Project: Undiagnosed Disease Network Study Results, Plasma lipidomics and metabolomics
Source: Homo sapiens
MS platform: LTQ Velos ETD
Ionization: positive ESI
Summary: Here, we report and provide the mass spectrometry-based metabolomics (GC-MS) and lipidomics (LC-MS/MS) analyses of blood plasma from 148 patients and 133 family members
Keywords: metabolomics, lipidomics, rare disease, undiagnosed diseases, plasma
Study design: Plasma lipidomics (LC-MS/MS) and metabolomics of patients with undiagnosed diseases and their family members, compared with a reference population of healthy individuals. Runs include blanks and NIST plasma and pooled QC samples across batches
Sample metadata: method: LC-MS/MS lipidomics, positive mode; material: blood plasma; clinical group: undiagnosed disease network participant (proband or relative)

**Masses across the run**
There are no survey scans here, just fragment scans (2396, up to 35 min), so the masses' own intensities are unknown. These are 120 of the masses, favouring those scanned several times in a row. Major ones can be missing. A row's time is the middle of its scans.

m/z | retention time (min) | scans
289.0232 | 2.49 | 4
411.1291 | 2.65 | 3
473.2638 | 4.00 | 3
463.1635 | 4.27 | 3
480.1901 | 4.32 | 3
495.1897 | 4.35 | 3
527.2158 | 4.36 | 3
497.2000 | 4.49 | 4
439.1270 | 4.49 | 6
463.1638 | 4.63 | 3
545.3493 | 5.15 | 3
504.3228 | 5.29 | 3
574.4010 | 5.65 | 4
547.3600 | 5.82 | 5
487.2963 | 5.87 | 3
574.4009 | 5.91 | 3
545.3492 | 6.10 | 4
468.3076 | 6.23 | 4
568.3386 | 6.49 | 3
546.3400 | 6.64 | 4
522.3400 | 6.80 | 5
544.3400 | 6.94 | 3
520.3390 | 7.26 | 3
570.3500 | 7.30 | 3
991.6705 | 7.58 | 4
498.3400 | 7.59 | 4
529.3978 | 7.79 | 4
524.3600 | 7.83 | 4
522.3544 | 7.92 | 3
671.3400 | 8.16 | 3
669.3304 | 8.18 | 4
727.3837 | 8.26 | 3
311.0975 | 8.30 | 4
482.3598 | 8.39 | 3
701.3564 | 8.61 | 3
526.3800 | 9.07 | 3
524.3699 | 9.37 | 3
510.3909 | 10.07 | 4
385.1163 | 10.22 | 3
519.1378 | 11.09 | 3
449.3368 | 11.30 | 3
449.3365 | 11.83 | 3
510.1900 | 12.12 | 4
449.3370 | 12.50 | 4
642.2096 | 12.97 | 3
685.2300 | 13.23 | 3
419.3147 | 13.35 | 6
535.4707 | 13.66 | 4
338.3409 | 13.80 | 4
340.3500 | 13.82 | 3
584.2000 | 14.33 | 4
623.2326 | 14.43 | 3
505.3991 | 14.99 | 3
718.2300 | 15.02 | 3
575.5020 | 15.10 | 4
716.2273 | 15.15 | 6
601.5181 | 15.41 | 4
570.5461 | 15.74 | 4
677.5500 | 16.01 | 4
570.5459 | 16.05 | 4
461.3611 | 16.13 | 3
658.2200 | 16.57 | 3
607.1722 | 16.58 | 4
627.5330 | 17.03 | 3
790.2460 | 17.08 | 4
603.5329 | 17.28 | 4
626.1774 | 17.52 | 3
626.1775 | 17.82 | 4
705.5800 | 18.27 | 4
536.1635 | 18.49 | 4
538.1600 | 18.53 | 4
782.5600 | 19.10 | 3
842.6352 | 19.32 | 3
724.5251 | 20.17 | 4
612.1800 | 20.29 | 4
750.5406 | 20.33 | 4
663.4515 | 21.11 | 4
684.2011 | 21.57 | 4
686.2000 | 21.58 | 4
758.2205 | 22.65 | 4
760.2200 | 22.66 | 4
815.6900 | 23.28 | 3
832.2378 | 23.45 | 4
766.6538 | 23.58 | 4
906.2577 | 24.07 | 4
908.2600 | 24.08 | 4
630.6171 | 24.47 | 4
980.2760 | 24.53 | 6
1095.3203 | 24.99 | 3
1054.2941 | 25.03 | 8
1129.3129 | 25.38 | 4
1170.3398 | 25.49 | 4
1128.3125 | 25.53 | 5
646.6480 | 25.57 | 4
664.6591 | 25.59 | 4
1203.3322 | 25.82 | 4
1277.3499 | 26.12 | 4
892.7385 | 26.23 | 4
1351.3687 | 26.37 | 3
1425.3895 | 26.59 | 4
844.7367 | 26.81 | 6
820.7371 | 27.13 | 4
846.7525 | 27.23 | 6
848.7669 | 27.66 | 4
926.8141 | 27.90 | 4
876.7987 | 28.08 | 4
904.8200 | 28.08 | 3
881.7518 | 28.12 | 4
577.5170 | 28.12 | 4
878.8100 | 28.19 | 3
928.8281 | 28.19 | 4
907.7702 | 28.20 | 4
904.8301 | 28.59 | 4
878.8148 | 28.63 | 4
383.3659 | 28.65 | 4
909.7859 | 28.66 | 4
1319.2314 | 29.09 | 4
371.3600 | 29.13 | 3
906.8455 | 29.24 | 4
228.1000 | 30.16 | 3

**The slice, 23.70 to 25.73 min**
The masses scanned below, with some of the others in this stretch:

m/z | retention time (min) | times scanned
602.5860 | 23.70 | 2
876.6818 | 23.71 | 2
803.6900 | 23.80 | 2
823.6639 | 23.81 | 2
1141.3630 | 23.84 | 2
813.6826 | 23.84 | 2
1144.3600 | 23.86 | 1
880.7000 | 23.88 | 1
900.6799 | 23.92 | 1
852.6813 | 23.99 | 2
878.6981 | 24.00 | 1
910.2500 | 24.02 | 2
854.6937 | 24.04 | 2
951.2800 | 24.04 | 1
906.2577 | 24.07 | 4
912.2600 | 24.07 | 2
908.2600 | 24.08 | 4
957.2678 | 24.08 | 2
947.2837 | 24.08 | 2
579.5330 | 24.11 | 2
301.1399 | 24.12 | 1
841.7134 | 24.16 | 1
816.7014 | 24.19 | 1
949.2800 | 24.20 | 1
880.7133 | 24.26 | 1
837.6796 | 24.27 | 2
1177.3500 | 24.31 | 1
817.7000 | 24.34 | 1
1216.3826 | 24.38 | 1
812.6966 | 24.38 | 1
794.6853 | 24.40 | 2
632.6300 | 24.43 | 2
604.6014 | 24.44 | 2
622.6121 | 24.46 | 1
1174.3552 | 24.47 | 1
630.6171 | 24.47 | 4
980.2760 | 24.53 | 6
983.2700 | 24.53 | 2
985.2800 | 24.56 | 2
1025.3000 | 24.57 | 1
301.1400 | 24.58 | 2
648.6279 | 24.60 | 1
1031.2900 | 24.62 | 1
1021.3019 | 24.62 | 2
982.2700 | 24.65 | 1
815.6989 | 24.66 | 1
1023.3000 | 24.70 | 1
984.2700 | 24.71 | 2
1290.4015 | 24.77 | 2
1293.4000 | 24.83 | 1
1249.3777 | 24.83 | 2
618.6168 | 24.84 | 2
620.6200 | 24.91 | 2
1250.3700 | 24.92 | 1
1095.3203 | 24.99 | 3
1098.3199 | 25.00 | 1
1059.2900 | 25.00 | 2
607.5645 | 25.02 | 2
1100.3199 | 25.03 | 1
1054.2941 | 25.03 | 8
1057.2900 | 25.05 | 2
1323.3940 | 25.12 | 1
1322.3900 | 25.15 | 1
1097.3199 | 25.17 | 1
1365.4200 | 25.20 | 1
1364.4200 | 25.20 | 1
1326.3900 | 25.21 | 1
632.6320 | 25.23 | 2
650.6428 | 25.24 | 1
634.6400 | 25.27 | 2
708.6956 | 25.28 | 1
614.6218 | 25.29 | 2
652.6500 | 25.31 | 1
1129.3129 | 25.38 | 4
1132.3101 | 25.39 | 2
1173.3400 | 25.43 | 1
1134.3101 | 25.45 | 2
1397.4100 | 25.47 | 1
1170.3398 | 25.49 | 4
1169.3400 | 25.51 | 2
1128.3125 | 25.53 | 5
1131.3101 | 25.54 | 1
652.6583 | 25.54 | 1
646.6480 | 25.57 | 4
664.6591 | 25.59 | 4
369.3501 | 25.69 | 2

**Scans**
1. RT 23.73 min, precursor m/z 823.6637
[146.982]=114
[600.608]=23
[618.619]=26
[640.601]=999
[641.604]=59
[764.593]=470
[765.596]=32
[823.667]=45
Likely formula C46H93N2O6P ([M+Na]+, ion C46H93N2NaO6P+). (p = 0.92). Likely class: Sphingolipids.
Assigned peaks: 823.667 = C46H93N2NaO6P+ (precursor) | 764.593 = C43H84NNaO6P+ (C3H9N lost) | 146.982 = C2H5NaO4P+

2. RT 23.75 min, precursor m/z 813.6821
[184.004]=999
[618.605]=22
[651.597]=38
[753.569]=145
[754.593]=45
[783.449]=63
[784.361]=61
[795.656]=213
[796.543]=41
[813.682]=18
Ion formula probably C47H94N2O6P+. This scan alone may not settle the call.

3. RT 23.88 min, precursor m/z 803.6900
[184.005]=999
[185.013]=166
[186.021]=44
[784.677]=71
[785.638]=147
Ion formula probably C46H94N2O6P+. What was isolated is the M+2 isotope of that ion.

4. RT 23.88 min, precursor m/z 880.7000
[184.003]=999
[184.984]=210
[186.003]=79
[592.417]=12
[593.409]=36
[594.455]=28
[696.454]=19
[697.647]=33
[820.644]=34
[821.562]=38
A weak lead: PC O-44:5, C52H96NO7P, [M+H]+. What was isolated is the M+2 isotope of that ion. (p = 0.55)

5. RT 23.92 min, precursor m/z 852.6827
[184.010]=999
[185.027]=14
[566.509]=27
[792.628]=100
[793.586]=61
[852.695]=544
The ion is C50H95NO7P+. This scan alone may not settle the call. Much of the strong signal is not assigned to this ion.

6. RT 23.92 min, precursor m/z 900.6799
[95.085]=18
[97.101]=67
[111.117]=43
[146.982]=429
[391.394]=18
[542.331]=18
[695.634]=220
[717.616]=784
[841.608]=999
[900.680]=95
Likely formula C52H96NO7P ([M+Na]+, ion C52H96NNaO7P+). (p = 0.96). Likely class: Glycerophospholipids.
Assigned peaks: 900.680 = C52H96NNaO7P+ (precursor) | 841.608 = C49H87NaO7P+ (C3H9N lost) | 146.982 = C2H5NaO4P+ | 111.117 = C8H15+ | 97.101 = C7H13+

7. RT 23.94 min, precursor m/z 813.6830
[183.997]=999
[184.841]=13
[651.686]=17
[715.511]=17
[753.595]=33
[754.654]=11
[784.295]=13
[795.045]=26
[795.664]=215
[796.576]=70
Ion formula probably C47H94N2O6P+. This scan alone may not settle the call. Much of the strong signal is not assigned to this ion.

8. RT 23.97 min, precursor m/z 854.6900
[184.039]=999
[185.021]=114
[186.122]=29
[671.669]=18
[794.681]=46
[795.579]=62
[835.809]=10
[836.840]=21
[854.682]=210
A weak lead: PC O-42:4, C50H94NO7P, [M+H]+. What was isolated is the M+2 isotope of that ion. (p = 0.58)

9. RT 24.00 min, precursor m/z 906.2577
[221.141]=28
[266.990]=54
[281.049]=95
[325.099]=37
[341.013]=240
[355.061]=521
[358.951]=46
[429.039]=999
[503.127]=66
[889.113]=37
Likely siloxane background ion. This scan alone may not settle the call. (p = 0.93)

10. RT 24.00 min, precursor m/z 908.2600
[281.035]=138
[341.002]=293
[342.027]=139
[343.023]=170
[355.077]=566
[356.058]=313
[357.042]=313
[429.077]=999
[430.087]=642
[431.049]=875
Likely siloxane background ion. This scan alone may not settle the call. (p = 0.93)

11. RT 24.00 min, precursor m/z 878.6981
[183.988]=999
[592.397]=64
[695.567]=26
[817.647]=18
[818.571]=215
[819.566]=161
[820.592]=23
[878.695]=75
Elutes with scan 6, and together they fit one molecule, C52H96NO7P, as [M+Na]+ there and [M+H]+ here. So this ion is probably C52H97NO7P+.

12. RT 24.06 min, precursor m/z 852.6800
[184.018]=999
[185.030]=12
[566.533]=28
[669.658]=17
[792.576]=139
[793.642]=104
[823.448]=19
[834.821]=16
Ion formula probably C50H95NO7P+. This scan alone may not settle the call. Much of the strong signal is not assigned to this ion.

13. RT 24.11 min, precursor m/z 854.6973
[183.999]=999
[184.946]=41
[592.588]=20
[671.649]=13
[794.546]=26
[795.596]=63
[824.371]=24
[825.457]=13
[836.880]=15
Ion formula probably C50H97NO7P+. This scan alone may not settle the call.

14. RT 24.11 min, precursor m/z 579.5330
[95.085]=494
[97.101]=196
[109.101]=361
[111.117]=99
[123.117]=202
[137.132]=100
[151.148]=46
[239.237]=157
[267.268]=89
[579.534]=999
Ion formula probably C37H71O4+.
Assigned peaks: 579.534 = C37H71O4+ (precursor) | 267.268 = C18H35O+ | 239.237 = C16H31O+ | 151.148 = C11H19+ | 137.132 = C10H17+ | 123.117 = C9H15+ | 111.117 = C8H15+ | 109.101 = C8H13+ | 97.101 = C7H13+ | 95.085 = C7H11+

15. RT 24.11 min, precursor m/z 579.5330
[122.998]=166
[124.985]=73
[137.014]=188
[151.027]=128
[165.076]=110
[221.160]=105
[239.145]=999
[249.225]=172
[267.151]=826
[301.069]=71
The ion is C37H71O4+. This scan alone may not settle the call.

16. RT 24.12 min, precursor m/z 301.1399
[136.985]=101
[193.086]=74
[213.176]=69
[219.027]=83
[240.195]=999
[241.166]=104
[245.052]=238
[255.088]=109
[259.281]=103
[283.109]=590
The ion is C16H22NaO4+. Another ion of the same compound would help confirm this.

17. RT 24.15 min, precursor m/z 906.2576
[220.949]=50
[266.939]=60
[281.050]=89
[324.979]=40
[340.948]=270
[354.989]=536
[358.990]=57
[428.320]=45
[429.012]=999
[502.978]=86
Likely siloxane background ion. This scan alone may not settle the call. (p = 0.93)

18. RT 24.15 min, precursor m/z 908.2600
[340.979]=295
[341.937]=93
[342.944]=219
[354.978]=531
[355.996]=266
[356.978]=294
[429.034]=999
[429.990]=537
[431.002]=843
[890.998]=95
Likely siloxane background ion. This scan alone may not settle the call. (p = 0.93)

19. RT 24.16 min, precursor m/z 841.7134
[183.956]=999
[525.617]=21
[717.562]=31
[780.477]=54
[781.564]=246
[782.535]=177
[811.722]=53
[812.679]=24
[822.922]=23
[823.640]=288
The ion is C49H98N2O6P+. This scan alone may not settle the call.

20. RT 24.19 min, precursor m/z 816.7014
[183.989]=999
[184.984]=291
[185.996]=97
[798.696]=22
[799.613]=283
Ion formula probably C47H96N2O6P+. What was isolated is the M+1 isotope of that ion.

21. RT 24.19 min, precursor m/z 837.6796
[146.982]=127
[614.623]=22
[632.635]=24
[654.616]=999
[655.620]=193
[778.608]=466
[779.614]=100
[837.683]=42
Likely formula C47H95N2O6P ([M+Na]+, ion C47H95N2NaO6P+). (p = 0.99). Likely class: Sphingolipids.
Assigned peaks: 837.683 = C47H95N2NaO6P+ (precursor) | 778.608 = C44H86NNaO6P+ (C3H9N lost) | 146.982 = C2H5NaO4P+

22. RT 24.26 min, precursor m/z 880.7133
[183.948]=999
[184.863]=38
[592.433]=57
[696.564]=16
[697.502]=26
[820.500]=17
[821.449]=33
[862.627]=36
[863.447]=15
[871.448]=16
Ion formula probably C52H99NO7P+. This scan alone may not settle the call. Much of the strong signal is not assigned to this ion.

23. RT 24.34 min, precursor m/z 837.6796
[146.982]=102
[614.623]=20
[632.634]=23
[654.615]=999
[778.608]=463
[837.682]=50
Probably SM 42:1;O2, C47H95N2O6P, as [M+Na]+. (p = 0.83).
Assigned peaks: 837.682 = C47H95N2NaO6P+ (precursor) | 778.608 = C44H86NNaO6P+ (C3H9N lost) | 146.982 = C2H5NaO4P+

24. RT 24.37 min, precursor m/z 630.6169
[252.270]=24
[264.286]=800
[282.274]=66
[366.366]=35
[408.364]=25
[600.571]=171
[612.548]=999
Ion formula probably C42H80NO2+. Much of the strong signal is not assigned to this ion.

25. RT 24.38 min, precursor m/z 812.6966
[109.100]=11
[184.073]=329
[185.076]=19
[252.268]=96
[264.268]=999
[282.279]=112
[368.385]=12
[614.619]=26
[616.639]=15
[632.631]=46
hexosylceramide; HexCer 18:1;O2/24:0; C48H93NO8; [M+H]+.
Assigned peaks: 632.631 = C42H82NO2+ | 282.279 = C18H36NO+ | 264.268 = C18H34N+ | 252.268 = C17H34N+

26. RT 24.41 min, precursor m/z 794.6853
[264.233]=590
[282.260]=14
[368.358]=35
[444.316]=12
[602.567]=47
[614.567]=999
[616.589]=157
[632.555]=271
The ion is C48H92NO7+. This scan alone may not settle the call.

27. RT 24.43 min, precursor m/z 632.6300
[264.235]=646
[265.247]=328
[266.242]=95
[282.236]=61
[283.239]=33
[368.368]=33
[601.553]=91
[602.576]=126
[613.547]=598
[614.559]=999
The ion is C42H82NO2+. This scan alone may not settle the call. Much of the strong signal is not assigned to this ion.

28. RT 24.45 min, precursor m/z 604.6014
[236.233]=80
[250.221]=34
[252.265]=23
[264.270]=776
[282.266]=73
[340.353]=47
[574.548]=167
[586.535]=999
Lipid: Cer 18:1;O2/22:0 (C40H79NO3, [M+H-H2O]+).

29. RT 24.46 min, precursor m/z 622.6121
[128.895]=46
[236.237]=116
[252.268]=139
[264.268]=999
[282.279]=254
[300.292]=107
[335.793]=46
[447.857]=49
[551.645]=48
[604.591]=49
Level 3: Cer 18:1;O2/22:0 | C40H79NO3 | [M+H]+.
Assigned peaks: 282.279 = C18H36NO+ | 264.268 = C18H34N+ | 252.268 = C17H34N+ | 236.237 = C16H30N+

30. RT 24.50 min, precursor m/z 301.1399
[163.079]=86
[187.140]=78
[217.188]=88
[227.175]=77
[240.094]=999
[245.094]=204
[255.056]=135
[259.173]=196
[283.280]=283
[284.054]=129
The ion is C16H22NaO4+. Another ion of the same compound would help confirm this.

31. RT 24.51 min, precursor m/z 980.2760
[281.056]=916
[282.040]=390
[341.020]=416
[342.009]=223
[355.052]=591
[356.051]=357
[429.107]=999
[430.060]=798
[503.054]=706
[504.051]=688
Likely siloxane background ion. This scan alone may not settle the call. (p = 0.93)

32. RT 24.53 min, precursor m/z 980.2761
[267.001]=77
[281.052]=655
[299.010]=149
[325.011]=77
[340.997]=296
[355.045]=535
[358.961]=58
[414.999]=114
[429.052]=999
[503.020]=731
Likely siloxane background ion. This scan alone may not settle the call. (p = 0.93)

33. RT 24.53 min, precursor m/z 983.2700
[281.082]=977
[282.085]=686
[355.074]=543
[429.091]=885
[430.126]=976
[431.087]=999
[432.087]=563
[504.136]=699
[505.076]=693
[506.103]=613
Likely siloxane background ion. This scan alone may not settle the call. (p = 0.93)

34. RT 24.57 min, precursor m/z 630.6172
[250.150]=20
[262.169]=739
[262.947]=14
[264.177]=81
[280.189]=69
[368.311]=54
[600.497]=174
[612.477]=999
The ion is C42H80NO2+. This scan alone may not settle the call. Much of the strong signal is not assigned to this ion.

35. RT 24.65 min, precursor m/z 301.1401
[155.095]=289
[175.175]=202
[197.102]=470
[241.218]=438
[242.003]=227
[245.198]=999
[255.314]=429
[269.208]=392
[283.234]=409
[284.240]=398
The ion is C16H22NaO4+. Another ion of the same compound would help confirm this.

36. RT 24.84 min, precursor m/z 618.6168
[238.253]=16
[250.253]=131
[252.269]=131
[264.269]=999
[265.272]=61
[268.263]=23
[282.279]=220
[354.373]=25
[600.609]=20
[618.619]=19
The fragments point to ceramide: Cer 18:1;O2/23:0, C41H81NO3, [M+H-H2O]+.
Assigned peaks: 618.619 = C41H80NO2+ (precursor) | 282.279 = C18H36NO+ | 264.269 = C18H34N+ | 252.269 = C17H34N+ | 250.253 = C17H32N+

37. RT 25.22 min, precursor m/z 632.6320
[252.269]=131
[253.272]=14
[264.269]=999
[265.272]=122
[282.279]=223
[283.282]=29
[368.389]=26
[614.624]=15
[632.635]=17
The fragments point to ceramide: Cer 18:1;O2/24:0, C42H83NO3, [M+H-H2O]+.
Assigned peaks: 632.635 = C42H82NO2+ (precursor) | 282.279 = C18H36NO+ | 264.269 = C18H34N+ | 252.269 = C17H34N+

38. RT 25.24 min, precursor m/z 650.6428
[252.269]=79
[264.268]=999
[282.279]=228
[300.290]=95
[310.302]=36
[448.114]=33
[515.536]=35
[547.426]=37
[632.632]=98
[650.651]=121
Comes out with scan 37, and together they fit one molecule, C42H83NO3, as [M+H-H2O]+ there and [M+H]+ here. The fragments point to ceramide: Cer 18:1;O2/24:0, C42H83NO3, [M+H]+.
Assigned peaks: 650.651 = C42H84NO3+ (precursor) | 632.632 = C42H82NO2+ (H2O lost) | 300.290 = C18H38NO2+ | 282.279 = C18H36NO+ | 264.268 = C18H34N+ | 252.269 = C17H34N+

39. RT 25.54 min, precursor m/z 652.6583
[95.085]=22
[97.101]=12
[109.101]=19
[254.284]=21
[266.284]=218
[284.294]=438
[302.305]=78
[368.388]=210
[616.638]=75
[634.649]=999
C42H85NO3, seen as [M+H]+: Cer 42:0;O2. Sum composition; the individual chains are not resolved.
Assigned peaks: 634.649 = C42H84NO2+ (H2O lost) | 616.638 = C42H82NO+ (2 H2O lost) | 368.388 = C24H50NO+ | 302.305 = C18H40NO2+ | 284.294 = C18H38NO+ | 266.284 = C18H36N+ | 254.284 = C17H36N+ | 109.101 = C8H13+ | 97.101 = C7H13+ | 95.085 = C7H11+

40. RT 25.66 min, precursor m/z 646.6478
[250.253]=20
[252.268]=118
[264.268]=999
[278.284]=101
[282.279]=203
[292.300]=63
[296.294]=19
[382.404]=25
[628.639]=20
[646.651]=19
Cer 18:1;O2/25:0, C43H85NO3, [M+H-H2O]+; ceramide by its class-specific fragments.
Assigned peaks: 646.651 = C43H84NO2+ (precursor) | 292.300 = C20H38N+ | 282.279 = C18H36NO+ | 278.284 = C19H36N+ | 264.268 = C18H34N+ | 252.268 = C17H34N+

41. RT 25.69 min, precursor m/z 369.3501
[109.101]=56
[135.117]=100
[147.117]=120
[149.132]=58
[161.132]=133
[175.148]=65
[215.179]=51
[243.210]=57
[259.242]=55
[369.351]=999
The ion is C27H45+. (p = 1.00).
Assigned peaks: 369.351 = C27H45+ (precursor) | 259.242 = C19H31+ | 243.210 = C18H27+ | 215.179 = C16H23+ | 175.148 = C13H19+ | 161.132 = C12H17+ | 149.132 = C11H17+ | 147.117 = C11H15+ | 135.117 = C10H15+ | 109.101 = C8H13+

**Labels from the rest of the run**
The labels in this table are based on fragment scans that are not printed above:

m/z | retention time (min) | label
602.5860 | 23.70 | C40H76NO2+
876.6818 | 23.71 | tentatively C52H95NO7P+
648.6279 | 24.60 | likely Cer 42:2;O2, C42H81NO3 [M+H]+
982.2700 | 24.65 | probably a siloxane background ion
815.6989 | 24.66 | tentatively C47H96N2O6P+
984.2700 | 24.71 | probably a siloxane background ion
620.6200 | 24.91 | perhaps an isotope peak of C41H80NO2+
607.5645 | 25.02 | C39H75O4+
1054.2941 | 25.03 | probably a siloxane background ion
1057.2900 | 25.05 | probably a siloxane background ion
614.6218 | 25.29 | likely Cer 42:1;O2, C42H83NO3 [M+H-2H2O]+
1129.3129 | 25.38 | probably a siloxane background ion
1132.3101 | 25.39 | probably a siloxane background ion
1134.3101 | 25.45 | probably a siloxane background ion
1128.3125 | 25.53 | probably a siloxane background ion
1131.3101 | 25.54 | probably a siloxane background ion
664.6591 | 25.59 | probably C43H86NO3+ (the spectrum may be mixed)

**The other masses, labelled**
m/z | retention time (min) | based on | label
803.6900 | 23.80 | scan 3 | perhaps an isotope peak of C46H94N2O6P+
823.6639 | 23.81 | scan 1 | probably C46H93N2O6P [M+Na]+
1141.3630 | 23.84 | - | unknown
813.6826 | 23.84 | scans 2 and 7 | tentatively C47H94N2O6P+
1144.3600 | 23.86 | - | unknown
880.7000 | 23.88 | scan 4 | perhaps an isotope peak of C52H97NO7P+
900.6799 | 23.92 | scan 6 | probably C52H96NO7P [M+Na]+
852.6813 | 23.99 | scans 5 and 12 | probably C50H95NO7P+ (the spectrum may be mixed)
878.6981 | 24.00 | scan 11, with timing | probably [M+H]+ of the molecule that gives 900.6799 (C52H96NO7P)
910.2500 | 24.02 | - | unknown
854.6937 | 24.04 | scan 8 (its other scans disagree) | perhaps an isotope peak of C50H95NO7P+
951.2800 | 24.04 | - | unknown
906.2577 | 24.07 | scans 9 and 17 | probably a siloxane background ion
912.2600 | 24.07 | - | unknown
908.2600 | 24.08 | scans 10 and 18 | probably a siloxane background ion
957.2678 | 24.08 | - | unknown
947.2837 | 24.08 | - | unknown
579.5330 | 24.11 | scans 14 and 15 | tentatively C37H71O4+
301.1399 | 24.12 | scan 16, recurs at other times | probably C16H22NaO4+ (perhaps background, or a peak's tail)
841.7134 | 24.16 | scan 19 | probably C49H98N2O6P+
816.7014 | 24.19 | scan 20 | perhaps an isotope peak of C47H96N2O6P+
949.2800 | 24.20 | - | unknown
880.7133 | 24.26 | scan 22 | tentatively C52H99NO7P+ (the spectrum may be mixed)
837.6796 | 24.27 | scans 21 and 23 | likely SM 42:1;O2, C47H95N2O6P [M+Na]+
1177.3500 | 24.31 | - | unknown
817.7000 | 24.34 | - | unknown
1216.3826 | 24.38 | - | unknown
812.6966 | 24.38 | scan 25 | HexCer 18:1;O2/24:0, C48H93NO8 [M+H]+
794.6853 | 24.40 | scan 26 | probably C48H92NO7+
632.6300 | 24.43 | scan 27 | probably C42H82NO2+ (the spectrum may be mixed)
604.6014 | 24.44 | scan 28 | Cer 18:1;O2/22:0, C40H79NO3 [M+H-H2O]+
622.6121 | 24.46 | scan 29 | Cer 18:1;O2/22:0, C40H79NO3 [M+H]+
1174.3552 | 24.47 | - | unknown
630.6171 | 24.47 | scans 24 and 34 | tentatively C42H80NO2+ (the spectrum may be mixed)
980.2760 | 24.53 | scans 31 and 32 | probably a siloxane background ion
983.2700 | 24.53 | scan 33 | probably a siloxane background ion
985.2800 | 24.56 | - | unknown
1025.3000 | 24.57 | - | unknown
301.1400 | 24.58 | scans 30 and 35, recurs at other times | probably C16H22NaO4+ (perhaps background, or a peak's tail)
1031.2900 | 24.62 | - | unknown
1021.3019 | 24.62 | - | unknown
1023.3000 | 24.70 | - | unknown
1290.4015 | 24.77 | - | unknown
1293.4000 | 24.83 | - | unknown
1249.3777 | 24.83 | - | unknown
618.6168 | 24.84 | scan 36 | Cer 18:1;O2/23:0, C41H81NO3 [M+H-H2O]+
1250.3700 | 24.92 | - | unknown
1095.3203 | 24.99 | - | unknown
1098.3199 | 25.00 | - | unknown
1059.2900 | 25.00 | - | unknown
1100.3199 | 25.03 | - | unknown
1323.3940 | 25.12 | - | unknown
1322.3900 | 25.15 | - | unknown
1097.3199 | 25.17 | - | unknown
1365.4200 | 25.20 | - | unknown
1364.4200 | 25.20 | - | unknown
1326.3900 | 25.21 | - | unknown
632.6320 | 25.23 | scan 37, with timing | probably [M+H-H2O]+ of the molecule that gives 650.6428 (Cer 18:1;O2/24:0)
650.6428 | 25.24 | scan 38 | Cer 18:1;O2/24:0, C42H83NO3 [M+H]+
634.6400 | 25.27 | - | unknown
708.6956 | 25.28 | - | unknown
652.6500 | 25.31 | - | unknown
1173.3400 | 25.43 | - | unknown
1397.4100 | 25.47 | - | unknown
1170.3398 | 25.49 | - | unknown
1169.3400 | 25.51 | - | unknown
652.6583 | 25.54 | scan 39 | putatively Cer 42:0;O2, C42H85NO3 [M+H]+
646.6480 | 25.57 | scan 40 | Cer 18:1;O2/25:0, C43H85NO3 [M+H-H2O]+
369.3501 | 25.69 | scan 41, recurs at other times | C27H45+ (perhaps background, or a peak's tail)

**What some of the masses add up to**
- At 23.92 min, 2 masses probably come from one molecule, C52H96NO7P: 900.6799 [M+Na]+ and 878.6981 [M+H]+.
- At 25.24 min, 2 masses probably come from one molecule, Cer 18:1;O2/24:0 (C42H83NO3): 650.6428 [M+H]+ and 632.6320 [M+H-H2O]+.